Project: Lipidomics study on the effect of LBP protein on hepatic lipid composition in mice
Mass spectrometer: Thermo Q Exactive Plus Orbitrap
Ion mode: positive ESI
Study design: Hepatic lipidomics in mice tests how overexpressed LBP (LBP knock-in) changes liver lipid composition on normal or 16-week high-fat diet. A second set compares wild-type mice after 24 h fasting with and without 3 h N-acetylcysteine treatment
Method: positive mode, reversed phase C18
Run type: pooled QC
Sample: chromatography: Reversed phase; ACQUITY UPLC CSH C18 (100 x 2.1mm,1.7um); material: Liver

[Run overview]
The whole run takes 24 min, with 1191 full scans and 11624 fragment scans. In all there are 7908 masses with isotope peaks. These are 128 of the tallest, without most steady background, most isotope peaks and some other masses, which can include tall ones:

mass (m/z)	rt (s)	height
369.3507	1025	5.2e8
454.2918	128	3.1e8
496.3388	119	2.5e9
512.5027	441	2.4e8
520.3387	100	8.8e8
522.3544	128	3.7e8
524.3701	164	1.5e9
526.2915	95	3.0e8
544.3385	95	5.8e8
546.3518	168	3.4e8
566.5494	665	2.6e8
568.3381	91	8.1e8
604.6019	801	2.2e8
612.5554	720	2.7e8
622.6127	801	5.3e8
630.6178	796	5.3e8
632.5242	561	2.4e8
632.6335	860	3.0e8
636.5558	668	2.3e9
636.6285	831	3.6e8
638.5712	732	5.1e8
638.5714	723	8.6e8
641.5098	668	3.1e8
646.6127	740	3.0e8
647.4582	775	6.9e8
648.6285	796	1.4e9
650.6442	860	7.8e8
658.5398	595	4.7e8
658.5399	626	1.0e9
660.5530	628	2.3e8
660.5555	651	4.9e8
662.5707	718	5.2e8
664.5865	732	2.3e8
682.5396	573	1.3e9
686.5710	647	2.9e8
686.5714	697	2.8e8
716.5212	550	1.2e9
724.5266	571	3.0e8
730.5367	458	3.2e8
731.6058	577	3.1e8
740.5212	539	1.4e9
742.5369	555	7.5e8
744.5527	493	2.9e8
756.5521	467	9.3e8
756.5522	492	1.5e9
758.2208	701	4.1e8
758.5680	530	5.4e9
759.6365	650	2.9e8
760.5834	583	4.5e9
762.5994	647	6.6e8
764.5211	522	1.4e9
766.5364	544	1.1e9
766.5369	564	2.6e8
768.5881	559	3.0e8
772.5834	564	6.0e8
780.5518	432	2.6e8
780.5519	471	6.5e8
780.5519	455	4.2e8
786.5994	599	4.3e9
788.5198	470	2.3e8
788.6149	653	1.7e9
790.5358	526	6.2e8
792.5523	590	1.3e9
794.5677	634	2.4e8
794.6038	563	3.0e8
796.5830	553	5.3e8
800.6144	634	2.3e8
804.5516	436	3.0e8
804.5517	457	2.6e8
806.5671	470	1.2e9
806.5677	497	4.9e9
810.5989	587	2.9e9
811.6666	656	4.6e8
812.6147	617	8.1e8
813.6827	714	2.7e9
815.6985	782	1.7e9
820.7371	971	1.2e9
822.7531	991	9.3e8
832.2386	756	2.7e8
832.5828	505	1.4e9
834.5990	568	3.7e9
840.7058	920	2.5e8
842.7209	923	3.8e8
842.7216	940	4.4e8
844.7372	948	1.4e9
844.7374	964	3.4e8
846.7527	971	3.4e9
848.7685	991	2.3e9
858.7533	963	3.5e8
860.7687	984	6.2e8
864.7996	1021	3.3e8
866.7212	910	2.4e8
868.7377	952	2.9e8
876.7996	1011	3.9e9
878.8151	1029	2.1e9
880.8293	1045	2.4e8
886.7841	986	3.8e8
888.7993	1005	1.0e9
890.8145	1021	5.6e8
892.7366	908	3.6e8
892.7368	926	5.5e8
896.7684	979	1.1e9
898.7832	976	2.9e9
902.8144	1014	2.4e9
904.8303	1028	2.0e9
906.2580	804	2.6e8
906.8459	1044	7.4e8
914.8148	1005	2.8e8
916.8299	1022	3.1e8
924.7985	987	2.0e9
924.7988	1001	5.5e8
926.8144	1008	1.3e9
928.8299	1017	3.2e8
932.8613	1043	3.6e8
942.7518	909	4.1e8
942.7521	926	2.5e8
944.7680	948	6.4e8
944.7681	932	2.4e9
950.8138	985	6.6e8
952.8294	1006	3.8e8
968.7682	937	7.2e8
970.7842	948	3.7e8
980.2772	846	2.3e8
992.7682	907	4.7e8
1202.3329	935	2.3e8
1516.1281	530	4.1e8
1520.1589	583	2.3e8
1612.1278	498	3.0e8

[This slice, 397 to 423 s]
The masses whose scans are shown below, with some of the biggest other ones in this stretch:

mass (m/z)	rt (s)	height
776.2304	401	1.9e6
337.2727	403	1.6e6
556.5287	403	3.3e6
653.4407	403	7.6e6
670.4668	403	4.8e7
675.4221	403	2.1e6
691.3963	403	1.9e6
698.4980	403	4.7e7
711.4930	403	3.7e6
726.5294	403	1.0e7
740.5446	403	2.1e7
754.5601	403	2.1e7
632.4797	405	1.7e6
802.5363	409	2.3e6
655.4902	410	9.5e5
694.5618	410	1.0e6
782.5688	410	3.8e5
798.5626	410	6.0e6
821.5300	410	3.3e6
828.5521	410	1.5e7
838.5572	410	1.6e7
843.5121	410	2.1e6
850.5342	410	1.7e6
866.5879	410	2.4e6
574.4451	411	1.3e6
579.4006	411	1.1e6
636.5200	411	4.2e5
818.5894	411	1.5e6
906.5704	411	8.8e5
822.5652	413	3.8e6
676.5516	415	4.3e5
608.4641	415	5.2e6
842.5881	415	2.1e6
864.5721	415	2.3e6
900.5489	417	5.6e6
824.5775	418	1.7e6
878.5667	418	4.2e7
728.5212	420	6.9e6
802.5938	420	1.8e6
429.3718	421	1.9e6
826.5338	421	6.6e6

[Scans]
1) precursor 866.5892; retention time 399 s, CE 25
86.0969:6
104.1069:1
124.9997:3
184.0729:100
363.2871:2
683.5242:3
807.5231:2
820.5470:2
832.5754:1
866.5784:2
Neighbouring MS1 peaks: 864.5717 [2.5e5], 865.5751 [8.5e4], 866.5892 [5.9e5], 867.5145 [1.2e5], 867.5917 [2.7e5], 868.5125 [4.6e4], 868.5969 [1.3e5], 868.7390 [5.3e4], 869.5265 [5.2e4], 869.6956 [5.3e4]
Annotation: Tentatively the lipid PC 40:6;O2 (C48H84NO10P, [M+H]+).
Peak formulas, by exact mass:
  86.0969 = C5H12N+
  184.0729 = C5H15NO4P+

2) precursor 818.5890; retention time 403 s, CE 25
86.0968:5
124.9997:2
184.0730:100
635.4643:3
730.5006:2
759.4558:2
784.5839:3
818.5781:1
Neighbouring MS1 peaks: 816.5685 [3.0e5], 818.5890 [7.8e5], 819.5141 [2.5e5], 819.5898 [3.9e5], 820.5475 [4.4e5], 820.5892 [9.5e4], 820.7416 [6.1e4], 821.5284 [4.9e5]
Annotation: Probably PC 36:2;O2, C44H84NO10P, as [M+H]+.
Peak formulas, by exact mass:
  86.0968 = C5H12N+
  184.0730 = C5H15NO4P+

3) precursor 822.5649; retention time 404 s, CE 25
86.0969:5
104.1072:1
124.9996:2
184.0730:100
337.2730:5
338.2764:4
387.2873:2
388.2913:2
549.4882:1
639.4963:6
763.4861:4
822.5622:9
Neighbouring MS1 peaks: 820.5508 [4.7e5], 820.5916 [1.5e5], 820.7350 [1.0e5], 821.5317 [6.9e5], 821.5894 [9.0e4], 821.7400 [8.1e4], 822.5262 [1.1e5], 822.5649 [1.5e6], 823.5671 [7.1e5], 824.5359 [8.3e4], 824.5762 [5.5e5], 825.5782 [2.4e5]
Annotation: Ion C46H81NO9P+, likely [M+H]+ of C46H80NO9P; structure open.
Peak formulas, by exact mass:
  86.0969 = C5H12N+
  184.0730 = C5H15NO4P+
  337.2730 = C21H37O3+
  639.4963 = C34H72O8P+
  822.5622 = C46H81NO9P+ (precursor)

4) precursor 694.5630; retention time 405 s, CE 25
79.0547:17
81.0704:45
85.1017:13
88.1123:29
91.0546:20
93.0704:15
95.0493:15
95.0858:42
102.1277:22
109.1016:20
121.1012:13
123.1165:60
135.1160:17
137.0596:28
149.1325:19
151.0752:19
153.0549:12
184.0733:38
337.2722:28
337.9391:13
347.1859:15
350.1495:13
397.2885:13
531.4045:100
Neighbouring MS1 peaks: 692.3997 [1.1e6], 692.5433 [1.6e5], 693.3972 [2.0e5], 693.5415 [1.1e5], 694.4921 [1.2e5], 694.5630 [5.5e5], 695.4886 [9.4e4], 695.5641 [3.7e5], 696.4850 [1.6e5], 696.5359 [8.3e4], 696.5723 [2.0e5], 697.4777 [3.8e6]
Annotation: Small ions: 153.0549 C8H9O3+, 149.1325 C11H17+, 123.1165 C9H15+, 121.1012 C9H13+, 109.1016 C8H13+, 102.1277 C6H16N+, 95.0858 C7H11+, 95.0493 C6H7O+, 93.0704 C7H9+, 91.0546 C7H7+, 88.1123 C5H14N+, 85.1017 C6H13+, 81.0704 C6H9+, 79.0547 C6H7+. Commonly read as 91.0546 (benzyl or tropylium), though other structures fit.

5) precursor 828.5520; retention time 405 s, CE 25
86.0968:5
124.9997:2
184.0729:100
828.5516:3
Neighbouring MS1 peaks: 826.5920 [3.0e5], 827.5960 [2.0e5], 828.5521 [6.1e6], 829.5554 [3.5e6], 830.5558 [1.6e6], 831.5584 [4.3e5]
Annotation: Probably PC 40:9, C48H78NO8P, as [M+H]+.
Peak formulas, by exact mass:
  86.0968 = C5H12N+
  184.0729 = C5H15NO4P+
  828.5516 = C48H79NO8P+ (precursor)

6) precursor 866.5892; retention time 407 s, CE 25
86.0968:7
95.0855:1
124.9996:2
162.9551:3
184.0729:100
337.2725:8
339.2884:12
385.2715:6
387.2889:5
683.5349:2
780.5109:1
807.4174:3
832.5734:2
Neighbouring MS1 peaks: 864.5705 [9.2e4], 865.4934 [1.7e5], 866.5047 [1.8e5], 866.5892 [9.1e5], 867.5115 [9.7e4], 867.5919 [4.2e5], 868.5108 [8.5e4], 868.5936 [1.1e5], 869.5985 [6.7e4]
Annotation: Tentatively the lipid PC 40:6;O2 (C48H84NO10P, [M+H]+).
Peak formulas, by exact mass:
  86.0968 = C5H12N+
  184.0729 = C5H15NO4P+
  385.2715 = C18H42O6P+
  387.2889 = C25H39O3+

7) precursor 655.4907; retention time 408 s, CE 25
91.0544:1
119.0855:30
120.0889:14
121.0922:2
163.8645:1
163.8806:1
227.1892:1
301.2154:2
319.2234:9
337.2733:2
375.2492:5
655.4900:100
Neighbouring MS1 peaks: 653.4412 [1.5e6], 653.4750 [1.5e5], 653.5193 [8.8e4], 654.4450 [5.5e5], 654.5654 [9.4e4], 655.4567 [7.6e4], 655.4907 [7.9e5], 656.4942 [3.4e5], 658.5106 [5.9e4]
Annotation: Ion formula probably C39H68NaO6+.
Peak formulas, by exact mass:
  119.0855 = C9H11+
  301.2154 = C18H30NaO2+
  655.4900 = C39H68NaO6+ (precursor)

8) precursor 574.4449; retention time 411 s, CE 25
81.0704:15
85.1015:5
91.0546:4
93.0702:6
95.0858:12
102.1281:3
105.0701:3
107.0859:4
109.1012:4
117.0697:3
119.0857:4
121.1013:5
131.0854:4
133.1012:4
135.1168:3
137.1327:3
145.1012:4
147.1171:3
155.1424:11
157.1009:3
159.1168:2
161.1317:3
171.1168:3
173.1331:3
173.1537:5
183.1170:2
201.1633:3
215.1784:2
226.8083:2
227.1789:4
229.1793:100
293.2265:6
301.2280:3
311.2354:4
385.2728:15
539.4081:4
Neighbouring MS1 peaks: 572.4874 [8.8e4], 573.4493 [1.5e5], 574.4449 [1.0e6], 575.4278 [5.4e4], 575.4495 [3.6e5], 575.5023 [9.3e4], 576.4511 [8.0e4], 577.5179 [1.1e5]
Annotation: [M+NH4]+ of DG 10:0_22:6, C35H56O5 (rule-based lipid annotation).
Peak formulas, by exact mass:
  81.0704 = C6H9+
  85.1015 = C6H13+
  91.0546 = C7H7+
  93.0702 = C7H9+
  95.0858 = C7H11+
  107.0859 = C8H11+
  109.1012 = C8H13+
  119.0857 = C9H11+
  121.1013 = C9H13+
  145.1012 = C11H13+
  173.1537 = C10H21O2+
  229.1793 = C13H25O3+
  293.2265 = C22H29+

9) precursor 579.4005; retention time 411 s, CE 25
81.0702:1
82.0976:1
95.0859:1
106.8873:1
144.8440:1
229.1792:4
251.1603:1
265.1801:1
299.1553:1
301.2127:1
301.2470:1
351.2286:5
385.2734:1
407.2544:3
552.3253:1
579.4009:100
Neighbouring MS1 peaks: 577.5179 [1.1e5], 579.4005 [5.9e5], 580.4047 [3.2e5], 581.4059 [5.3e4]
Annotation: Comes out with scan 8, and together they fit one molecule, C35H56O5, as [M+NH4]+ there and [M+Na]+ here. So this ion is probably C35H56NaO5+.

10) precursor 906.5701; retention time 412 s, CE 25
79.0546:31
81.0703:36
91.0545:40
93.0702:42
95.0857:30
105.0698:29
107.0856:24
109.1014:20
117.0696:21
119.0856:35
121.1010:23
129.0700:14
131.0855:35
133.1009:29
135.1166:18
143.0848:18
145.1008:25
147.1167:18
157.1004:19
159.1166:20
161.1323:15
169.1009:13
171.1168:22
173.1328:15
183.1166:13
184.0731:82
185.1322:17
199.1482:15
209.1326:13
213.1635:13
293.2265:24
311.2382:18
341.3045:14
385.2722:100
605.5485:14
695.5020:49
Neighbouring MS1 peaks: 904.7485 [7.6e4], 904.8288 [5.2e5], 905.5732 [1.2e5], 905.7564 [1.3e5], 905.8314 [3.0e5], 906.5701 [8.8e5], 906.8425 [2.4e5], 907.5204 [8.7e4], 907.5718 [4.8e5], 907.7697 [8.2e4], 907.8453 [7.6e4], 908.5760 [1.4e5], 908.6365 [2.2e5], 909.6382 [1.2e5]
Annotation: Small ions: 173.1328 C13H17+, 171.1168 C13H15+, 169.1009 C13H13+, 161.1323 C12H17+, 159.1166 C12H15+, 147.1167 C11H15+, 145.1008 C11H13+, 135.1166 C10H15+, 133.1009 C10H13+, 131.0855 C10H11+, 129.0700 C10H9+, 121.1010 C9H13+, 119.0856 C9H11+, 117.0696 C9H9+, 109.1014 C8H13+, 107.0856 C8H11+, 105.0698 C8H9+, 95.0857 C7H11+, 93.0702 C7H9+, 91.0545 C7H7+, 81.0703 C6H9+, 79.0546 C6H7+. Commonly read as 91.0545 (benzyl or tropylium), though other structures fit.

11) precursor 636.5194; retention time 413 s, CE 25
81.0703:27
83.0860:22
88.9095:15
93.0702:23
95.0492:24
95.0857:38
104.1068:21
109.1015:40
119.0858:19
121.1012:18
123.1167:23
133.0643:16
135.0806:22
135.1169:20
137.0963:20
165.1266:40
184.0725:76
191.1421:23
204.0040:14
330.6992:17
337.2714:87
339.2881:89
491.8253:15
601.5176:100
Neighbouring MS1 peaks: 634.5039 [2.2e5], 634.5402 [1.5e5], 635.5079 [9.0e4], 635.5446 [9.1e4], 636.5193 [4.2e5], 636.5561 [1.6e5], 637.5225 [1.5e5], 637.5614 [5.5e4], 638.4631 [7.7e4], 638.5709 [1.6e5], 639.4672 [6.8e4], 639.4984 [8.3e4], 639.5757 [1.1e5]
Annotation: Small ions: 137.0963 C9H13O+, 135.1169 C10H15+, 135.0806 C9H11O+, 123.1167 C9H15+, 121.1012 C9H13+, 119.0858 C9H11+, 109.1015 C8H13+, 104.1068 C5H14NO+, 95.0857 C7H11+, 95.0492 C6H7O+, 93.0702 C7H9+, 83.0860 C6H11+, 81.0703 C6H9+. Commonly read as 104.1068 (choline), though other structures fit.

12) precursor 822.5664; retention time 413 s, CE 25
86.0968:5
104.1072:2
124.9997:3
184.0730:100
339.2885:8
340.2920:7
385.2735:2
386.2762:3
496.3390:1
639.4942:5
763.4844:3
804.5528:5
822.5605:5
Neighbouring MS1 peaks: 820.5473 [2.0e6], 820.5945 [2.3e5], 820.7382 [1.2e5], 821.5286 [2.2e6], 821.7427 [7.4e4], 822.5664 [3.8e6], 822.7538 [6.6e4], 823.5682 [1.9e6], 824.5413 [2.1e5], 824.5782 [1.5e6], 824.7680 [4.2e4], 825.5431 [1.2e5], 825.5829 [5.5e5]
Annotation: Probably PC 38:6;O, C46H80NO9P, as [M+H]+.
Peak formulas, by exact mass:
  86.0968 = C5H12N+
  184.0730 = C5H15NO4P+
  804.5528 = C46H79NO8P+ (loss of H2O)
  822.5605 = C46H81NO9P+ (precursor)

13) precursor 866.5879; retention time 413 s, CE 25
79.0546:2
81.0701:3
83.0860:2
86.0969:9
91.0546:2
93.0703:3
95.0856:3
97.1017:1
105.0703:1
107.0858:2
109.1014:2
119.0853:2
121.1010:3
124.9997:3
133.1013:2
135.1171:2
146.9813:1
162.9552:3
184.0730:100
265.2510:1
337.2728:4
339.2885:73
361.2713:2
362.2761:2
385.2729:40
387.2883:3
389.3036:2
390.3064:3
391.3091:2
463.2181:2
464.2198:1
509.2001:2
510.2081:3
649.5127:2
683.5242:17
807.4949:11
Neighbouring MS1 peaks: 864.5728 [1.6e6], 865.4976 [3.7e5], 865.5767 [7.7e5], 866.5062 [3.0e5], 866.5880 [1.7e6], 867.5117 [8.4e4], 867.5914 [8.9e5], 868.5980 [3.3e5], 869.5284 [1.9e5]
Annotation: Ion C48H85NO10P+, likely [M+H]+ of C48H84NO10P; structure open.
Peak formulas, by exact mass:
  86.0969 = C5H12N+
  184.0730 = C5H15NO4P+

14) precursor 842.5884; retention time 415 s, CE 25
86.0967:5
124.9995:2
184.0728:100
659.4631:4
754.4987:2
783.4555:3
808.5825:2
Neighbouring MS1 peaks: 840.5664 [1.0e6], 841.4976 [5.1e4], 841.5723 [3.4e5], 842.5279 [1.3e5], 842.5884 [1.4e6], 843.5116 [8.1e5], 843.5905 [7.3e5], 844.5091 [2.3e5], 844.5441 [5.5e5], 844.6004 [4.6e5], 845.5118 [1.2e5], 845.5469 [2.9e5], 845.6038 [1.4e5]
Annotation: Tentatively the lipid PC 38:4;O2 (C46H84NO10P, [M+H]+).
Peak formulas, by exact mass:
  86.0967 = C5H12N+
  184.0728 = C5H15NO4P+

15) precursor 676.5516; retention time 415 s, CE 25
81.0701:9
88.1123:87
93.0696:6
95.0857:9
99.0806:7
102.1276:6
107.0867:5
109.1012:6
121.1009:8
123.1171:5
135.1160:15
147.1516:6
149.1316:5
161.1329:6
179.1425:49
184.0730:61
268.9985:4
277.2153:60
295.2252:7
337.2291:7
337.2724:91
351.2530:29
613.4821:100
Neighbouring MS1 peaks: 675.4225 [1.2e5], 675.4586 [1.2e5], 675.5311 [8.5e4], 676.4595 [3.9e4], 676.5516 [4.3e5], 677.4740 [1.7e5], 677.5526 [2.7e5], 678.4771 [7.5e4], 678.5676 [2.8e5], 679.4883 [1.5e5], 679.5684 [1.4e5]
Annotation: Small ions: 161.1329 C12H17+, 121.1009 C9H13+, 109.1012 C8H13+, 102.1276 C6H16N+, 99.0806 C6H11O+, 95.0857 C7H11+, 93.0696 C7H9+, 88.1123 C5H14N+, 81.0701 C6H9+.

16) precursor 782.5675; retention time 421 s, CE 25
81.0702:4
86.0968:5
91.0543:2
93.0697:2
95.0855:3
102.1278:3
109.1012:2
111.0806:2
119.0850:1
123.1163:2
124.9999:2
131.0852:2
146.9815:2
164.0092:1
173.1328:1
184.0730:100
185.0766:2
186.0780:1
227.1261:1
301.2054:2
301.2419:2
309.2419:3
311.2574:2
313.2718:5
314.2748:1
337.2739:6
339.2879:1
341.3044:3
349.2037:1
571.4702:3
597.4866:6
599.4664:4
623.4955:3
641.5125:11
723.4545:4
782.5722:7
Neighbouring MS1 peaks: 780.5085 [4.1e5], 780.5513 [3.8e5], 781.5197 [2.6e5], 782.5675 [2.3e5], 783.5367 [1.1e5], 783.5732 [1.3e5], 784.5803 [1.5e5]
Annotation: Ion C44H81NO8P+, likely [M+H]+ of C44H80NO8P; structure open. Likely class: Glycerophospholipids.
Peak formulas, by exact mass:
  86.0968 = C5H12N+
  184.0730 = C5H15NO4P+
  337.2739 = C21H37O3+
  782.5722 = C44H81NO8P+ (precursor)

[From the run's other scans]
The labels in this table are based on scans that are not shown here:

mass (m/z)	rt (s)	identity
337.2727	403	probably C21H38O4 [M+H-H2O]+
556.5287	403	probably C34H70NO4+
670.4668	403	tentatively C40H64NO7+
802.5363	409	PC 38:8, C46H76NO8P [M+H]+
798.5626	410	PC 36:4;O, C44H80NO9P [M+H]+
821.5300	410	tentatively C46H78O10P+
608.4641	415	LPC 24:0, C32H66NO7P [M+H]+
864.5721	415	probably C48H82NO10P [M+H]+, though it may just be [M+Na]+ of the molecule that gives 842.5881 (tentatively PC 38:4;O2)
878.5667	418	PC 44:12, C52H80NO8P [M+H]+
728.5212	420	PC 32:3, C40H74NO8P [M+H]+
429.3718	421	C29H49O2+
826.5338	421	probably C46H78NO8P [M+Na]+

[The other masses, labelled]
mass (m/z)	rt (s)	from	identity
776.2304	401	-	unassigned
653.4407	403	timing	probably [M+H]+ of the molecule that gives 670.4668 (tentatively C40H60O7)
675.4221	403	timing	probably [M+Na]+ of the molecule that gives 670.4668 (tentatively C40H60O7)
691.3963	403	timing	probably [M+K]+ of the molecule that gives 670.4668 (tentatively C40H60O7)
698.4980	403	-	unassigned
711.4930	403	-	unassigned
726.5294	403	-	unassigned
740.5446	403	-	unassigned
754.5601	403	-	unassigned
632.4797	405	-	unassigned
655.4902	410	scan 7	tentatively C39H68NaO6+
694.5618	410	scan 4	unassigned
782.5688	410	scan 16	probably C44H80NO8P [M+H]+
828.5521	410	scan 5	likely PC 40:9, C48H78NO8P [M+H]+
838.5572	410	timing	probably [M+NH4]+ of the molecule that gives 821.5300 (tentatively C46H77O10P)
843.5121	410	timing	probably [M+Na]+ of the molecule that gives 821.5300 (tentatively C46H77O10P)
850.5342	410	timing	probably [M+Na]+ of the molecule that gives 828.5521 (likely PC 40:9)
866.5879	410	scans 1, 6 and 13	tentatively PC 40:6;O2, C48H84NO10P [M+H]+
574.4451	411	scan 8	DG 10:0_22:6, C35H56O5 [M+NH4]+
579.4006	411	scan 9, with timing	probably [M+Na]+ of the molecule that gives 574.4451 (DG 10:0_22:6)
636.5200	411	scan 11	unassigned
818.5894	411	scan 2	likely PC 36:2;O2, C44H84NO10P [M+H]+
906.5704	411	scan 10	unassigned
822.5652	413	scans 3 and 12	likely PC 38:6;O, C46H80NO9P [M+H]+
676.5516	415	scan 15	unassigned
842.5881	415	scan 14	tentatively PC 38:4;O2, C46H84NO10P [M+H]+
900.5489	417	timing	probably [M+Na]+ of the molecule that gives 878.5667 (PC 44:12)
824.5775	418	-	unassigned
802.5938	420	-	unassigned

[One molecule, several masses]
- At 403 s, 4 masses probably come from one molecule, C40H60O7: 670.4668 [M+NH4]+, 653.4407 [M+H]+, 675.4221 [M+Na]+ and 691.3963 [M+K]+.
- At 410 s, 2 masses probably come from one molecule, likely PC 40:9 (C48H78NO8P): 828.5521 [M+H]+ and 850.5342 [M+Na]+.
- At 410 s, 3 masses probably come from one molecule, C46H77O10P: 821.5300 [M+H]+, 843.5121 [M+Na]+ and 838.5572 [M+NH4]+.
- At 411 s, 2 masses probably come from one molecule, DG 10:0_22:6 (C35H56O5): 574.4451 [M+NH4]+ and 579.4006 [M+Na]+.
- At 418 s, 2 masses probably come from one molecule, PC 44:12 (C52H80NO8P): 878.5667 [M+H]+ and 900.5489 [M+Na]+.